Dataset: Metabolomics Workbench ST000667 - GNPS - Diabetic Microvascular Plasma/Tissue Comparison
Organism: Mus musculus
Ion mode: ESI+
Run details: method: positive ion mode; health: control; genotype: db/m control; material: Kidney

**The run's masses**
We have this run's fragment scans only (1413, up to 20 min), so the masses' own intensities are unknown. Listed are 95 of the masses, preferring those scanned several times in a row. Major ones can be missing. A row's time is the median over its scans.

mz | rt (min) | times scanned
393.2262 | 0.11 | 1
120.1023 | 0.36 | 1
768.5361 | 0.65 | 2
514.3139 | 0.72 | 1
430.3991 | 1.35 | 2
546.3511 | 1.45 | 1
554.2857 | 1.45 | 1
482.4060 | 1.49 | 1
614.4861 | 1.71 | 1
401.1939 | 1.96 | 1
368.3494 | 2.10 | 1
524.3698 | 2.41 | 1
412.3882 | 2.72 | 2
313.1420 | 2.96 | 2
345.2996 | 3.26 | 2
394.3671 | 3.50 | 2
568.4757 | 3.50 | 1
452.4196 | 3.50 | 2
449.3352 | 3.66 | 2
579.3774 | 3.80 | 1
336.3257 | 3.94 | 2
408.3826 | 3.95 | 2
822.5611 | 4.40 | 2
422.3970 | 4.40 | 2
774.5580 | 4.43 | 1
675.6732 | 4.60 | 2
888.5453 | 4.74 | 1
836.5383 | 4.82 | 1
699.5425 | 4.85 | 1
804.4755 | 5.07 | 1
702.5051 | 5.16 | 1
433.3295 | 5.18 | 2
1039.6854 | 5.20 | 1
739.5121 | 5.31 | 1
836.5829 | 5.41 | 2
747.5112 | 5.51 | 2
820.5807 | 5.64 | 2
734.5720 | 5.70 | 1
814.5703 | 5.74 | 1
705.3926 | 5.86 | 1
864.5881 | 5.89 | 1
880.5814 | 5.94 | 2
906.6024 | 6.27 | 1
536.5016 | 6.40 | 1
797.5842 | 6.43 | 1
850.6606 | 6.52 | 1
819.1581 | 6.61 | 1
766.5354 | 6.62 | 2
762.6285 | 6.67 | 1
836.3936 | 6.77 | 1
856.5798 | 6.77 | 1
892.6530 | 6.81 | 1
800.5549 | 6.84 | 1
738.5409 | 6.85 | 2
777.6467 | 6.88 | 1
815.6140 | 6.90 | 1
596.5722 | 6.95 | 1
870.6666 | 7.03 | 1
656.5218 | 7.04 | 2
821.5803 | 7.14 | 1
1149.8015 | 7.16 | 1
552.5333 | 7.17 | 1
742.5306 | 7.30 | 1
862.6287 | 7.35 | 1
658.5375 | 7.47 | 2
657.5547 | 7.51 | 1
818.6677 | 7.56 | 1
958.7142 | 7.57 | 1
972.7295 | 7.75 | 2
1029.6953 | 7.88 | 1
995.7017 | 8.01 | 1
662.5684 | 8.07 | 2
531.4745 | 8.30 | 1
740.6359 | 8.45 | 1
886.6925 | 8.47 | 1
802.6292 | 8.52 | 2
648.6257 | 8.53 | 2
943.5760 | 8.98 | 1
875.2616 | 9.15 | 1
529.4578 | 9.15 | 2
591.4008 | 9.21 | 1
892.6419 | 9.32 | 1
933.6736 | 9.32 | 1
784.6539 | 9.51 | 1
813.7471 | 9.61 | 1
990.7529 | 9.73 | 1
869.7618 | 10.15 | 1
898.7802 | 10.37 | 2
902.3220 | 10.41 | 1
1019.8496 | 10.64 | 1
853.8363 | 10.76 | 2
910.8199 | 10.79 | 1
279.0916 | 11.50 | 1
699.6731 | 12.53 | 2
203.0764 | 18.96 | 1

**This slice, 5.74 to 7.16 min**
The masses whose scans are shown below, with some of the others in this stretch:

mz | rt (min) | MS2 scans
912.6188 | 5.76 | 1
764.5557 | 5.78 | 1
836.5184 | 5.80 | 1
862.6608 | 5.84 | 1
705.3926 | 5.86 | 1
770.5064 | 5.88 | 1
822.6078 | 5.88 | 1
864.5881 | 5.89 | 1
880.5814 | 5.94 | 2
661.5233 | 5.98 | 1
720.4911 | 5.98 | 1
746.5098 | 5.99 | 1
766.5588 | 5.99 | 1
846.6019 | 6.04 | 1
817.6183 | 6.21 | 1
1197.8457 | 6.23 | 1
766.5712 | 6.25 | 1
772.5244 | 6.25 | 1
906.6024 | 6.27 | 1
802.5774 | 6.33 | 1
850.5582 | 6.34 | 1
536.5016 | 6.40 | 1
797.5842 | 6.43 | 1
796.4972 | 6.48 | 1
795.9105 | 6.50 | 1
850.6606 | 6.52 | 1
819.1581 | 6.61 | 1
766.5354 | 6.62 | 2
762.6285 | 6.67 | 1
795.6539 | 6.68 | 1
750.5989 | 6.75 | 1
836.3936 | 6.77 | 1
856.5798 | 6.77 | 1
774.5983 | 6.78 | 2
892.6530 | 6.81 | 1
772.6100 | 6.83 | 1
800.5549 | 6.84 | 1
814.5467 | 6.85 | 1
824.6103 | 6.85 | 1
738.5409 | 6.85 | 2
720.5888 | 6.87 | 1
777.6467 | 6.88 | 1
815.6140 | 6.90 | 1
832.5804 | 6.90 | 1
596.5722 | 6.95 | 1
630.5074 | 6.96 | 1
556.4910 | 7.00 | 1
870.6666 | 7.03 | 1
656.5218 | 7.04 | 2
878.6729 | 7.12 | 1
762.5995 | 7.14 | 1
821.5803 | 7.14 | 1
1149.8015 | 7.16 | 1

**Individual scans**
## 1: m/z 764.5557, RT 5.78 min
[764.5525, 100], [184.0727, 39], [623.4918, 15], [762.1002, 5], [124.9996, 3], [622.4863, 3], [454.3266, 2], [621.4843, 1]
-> ether phosphatidylcholine; PC O-36:6; C44H78NO7P; [M+H]+.
Annotated peaks: m/z 764.5525 precursor | m/z 184.0727 C5H15NO4P+ | m/z 124.9996 C2H6O4P+

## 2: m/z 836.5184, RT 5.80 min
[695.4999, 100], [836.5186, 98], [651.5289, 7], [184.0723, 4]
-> Fragments are those of a phosphatidylethanolamine. Mass fits PE 44:12, C49H74NO8P, as [M+H]+. Sum composition; the individual chains are not resolved.

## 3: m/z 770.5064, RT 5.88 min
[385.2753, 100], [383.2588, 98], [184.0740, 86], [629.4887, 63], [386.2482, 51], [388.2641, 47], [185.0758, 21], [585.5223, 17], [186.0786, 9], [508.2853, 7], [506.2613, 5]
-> Ion formula probably C45H73NO7P+. Confidence 0.79. Class: Glycerophospholipids.
Annotated peaks: m/z 585.5223 C39H69O3+ | m/z 508.2853 C27H43NO6P+ | m/z 388.2641 C27H34NO+ | m/z 385.2753 C25H37O3+ | m/z 383.2588 C25H35O3+ | m/z 184.0740 C5H15NO4P+

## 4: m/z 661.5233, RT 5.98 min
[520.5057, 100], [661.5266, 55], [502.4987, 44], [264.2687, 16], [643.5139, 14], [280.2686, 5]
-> Losses from the precursor: H2O to 643.5139, C2H8NO4P to 520.5057.

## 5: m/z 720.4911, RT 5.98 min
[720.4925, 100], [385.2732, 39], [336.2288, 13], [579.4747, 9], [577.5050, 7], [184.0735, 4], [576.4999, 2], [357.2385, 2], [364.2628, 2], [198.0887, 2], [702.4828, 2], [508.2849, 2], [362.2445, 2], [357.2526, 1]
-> Composition C41H71NO7P+; not identified further. Confidence 0.99. Class: Glycerophospholipids.
Annotated peaks: m/z 720.4925 precursor | m/z 702.4828 C41H69NO6P+ (H2O lost) | m/z 576.4999 C36H66NO4+ | m/z 508.2849 C27H43NO6P+ | m/z 362.2445 C18H37NO4P+ | m/z 357.2385 C16H38O6P+ | m/z 336.2288 C16H35NO4P+ | m/z 198.0887 C6H17NO4P+ | m/z 184.0735 C5H15NO4P+

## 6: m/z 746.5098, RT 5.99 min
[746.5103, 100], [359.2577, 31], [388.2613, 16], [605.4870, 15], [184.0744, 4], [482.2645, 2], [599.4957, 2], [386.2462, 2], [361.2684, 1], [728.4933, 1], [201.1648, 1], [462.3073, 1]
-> Composition C43H73NO7P+; not identified further. Confidence 1.00.
Annotated peaks: m/z 746.5103 precursor | m/z 482.2645 C25H41NO6P+ | m/z 388.2613 C20H39NO4P+ | m/z 359.2577 C23H35O3+ | m/z 184.0744 C5H15NO4P+

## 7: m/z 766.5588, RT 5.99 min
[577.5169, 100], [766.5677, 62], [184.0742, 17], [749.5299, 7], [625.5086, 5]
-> [M+NH4]+ of PG 34:1, C40H77O10P (rule-based lipid annotation).
Annotated peaks: m/z 766.5677 precursor | m/z 749.5299 C40H78O10P+ (NH3 lost) | m/z 577.5169 C37H69O4+

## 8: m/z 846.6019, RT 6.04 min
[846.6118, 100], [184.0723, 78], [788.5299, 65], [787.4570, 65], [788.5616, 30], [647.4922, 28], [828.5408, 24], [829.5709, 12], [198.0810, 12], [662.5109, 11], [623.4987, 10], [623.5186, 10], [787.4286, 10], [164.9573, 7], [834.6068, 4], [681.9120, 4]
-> Precursor ion composition C49H85NO8P+; no structure assigned.
Annotated peaks: m/z 829.5709 C49H82O8P+ (NH3 lost) | m/z 788.5616 C46H79NO7P+ (C3H6O lost) | m/z 623.5186 C38H72O4P+

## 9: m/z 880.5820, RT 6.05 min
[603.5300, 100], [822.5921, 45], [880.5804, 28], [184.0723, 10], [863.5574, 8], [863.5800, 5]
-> Composition C45H87NO13P+; not identified further. Confidence 1.00.
Annotated peaks: m/z 184.0723 C5H15NO4P+

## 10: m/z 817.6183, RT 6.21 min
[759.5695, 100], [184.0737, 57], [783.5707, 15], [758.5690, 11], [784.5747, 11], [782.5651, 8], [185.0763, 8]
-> Ion C48H86N2O6P+, likely [M+H]+ of C48H85N2O6P; structure open. Confidence 0.72.
Annotated peaks: m/z 784.5747 C48H81O6P+• | m/z 759.5695 C46H80O6P+ (C2H6N2 lost) | m/z 758.5690 C45H79N2O5P+• | m/z 184.0737 C5H15NO4P+

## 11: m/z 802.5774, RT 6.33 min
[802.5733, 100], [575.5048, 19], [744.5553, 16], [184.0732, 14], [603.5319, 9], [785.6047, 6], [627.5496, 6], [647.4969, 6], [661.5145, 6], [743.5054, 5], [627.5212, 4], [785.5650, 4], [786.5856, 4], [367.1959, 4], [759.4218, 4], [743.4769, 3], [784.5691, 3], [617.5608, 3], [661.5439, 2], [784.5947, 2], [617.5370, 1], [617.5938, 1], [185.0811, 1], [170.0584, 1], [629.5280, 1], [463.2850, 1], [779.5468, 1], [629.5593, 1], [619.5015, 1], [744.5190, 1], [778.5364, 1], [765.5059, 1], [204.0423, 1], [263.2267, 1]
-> Losses from the precursor: H2O to 784.5691, C3H9N to 743.5054.

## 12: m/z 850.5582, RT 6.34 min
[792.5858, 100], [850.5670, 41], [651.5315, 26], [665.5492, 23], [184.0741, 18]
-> Ion formula probably C47H81NO10P+.

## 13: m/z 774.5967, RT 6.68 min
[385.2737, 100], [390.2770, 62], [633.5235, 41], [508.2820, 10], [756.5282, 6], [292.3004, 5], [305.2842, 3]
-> Ion formula probably C43H85NO8P+. Confidence 0.77.
Annotated peaks: m/z 633.5235 C36H74O6P+ | m/z 390.2770 C20H41NO4P+ | m/z 292.3004 C20H38N+

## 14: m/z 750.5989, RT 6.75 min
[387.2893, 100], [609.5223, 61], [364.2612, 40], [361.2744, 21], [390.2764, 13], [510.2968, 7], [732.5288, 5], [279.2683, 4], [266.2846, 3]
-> Formula candidates: C41H85NO8P+, score 0.58; C48H80NO5+, score 0.28. If right, neutral C41H84NO8P, [M+H]+. If C41H85NO8P+: fragments: 609.5223 C34H74O6P+, 390.2764 C20H41NO4P+, 387.2893 C25H39O3+, 364.2612 C18H39NO4P+, 361.2744 C23H37O3+, 279.2683 C19H35O+.

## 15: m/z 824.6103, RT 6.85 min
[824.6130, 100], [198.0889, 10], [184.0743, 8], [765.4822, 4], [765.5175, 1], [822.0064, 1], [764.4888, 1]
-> Precursor ion composition C47H87NO8P+; no structure assigned.
Annotated peaks: m/z 824.6130 precursor | m/z 198.0889 C6H17NO4P+ | m/z 184.0743 C5H15NO4P+

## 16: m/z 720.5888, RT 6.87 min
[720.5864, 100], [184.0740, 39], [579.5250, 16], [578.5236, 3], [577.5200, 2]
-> Lipid: PC O-32:0 (C40H82NO7P, [M+H]+).
Annotated peaks: m/z 720.5864 precursor | m/z 577.5200 C37H69O4+ | m/z 184.0740 C5H15NO4P+

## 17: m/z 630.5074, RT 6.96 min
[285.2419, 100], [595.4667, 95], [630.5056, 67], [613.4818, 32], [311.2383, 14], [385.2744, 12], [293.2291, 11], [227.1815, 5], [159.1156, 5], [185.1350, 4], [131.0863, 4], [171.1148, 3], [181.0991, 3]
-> Ion formula probably C39H68NO5+.
Annotated peaks: m/z 630.5056 precursor | m/z 613.4818 C39H65O5+ (NH3 lost) | m/z 385.2744 C25H37O3+ | m/z 311.2383 C22H31O+ | m/z 285.2419 C17H33O3+

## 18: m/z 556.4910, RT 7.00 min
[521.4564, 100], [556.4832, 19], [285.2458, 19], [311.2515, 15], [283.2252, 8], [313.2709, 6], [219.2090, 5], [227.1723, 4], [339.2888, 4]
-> Losses from the precursor: H2O + NH3 to 521.4564. Formula candidates: C33H66NO5+, score 0.42. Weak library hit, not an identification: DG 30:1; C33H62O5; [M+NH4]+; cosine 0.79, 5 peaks.

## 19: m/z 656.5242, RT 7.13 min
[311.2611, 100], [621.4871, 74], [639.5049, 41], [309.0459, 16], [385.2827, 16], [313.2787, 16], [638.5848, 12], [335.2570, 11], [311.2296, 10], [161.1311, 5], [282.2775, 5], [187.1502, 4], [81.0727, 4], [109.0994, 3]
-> Composition C41H70NO5+; not identified further. Confidence 1.00.
Annotated peaks: m/z 621.4871 C41H65O4+ (H2O + NH3 lost) | m/z 335.2570 C21H35O3+ | m/z 311.2611 C22H33N+•

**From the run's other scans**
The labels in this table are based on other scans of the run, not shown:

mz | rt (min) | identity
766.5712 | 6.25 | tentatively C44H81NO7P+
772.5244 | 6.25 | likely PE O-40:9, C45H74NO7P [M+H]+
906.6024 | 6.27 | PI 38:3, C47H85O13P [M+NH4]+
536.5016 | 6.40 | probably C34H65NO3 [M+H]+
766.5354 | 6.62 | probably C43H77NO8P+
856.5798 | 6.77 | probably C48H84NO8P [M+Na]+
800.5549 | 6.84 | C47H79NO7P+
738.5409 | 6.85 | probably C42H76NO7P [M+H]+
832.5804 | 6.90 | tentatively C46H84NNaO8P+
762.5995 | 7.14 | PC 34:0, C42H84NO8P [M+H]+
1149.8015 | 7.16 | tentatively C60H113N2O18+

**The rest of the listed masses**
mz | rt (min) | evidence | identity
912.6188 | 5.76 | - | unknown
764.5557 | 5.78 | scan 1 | PC O-36:6, C44H78NO7P [M+H]+
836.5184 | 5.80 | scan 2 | PE 44:12, C49H74NO8P [M+H]+
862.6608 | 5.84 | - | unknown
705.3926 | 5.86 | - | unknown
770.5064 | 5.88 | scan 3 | tentatively C45H73NO7P+
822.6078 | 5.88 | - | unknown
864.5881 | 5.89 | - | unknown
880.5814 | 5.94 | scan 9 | C45H87NO13P+
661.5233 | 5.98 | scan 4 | unknown
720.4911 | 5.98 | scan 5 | C41H71NO7P+
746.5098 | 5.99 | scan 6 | C43H73NO7P+
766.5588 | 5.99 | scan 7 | PG 34:1 or its isomer BMP, C40H77O10P [M+NH4]+
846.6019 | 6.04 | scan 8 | C49H85NO8P+
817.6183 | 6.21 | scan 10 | probably C48H85N2O6P [M+H]+
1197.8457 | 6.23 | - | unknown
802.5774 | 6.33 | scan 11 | unknown
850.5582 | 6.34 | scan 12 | tentatively C47H81NO10P+
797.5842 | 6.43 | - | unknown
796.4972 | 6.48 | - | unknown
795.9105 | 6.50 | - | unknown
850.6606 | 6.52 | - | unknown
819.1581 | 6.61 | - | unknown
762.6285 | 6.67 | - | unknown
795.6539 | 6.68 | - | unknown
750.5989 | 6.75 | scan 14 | unknown
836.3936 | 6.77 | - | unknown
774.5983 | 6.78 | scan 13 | tentatively C43H85NO8P+
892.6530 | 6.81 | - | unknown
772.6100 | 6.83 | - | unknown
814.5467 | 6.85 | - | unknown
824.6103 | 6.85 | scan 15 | C47H87NO8P+
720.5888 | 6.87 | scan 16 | PC O-32:0, C40H82NO7P [M+H]+
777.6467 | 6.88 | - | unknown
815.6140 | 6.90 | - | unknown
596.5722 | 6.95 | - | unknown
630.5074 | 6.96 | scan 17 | tentatively C39H68NO5+
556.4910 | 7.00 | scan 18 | unknown
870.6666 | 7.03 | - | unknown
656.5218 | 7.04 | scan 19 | C41H70NO5+
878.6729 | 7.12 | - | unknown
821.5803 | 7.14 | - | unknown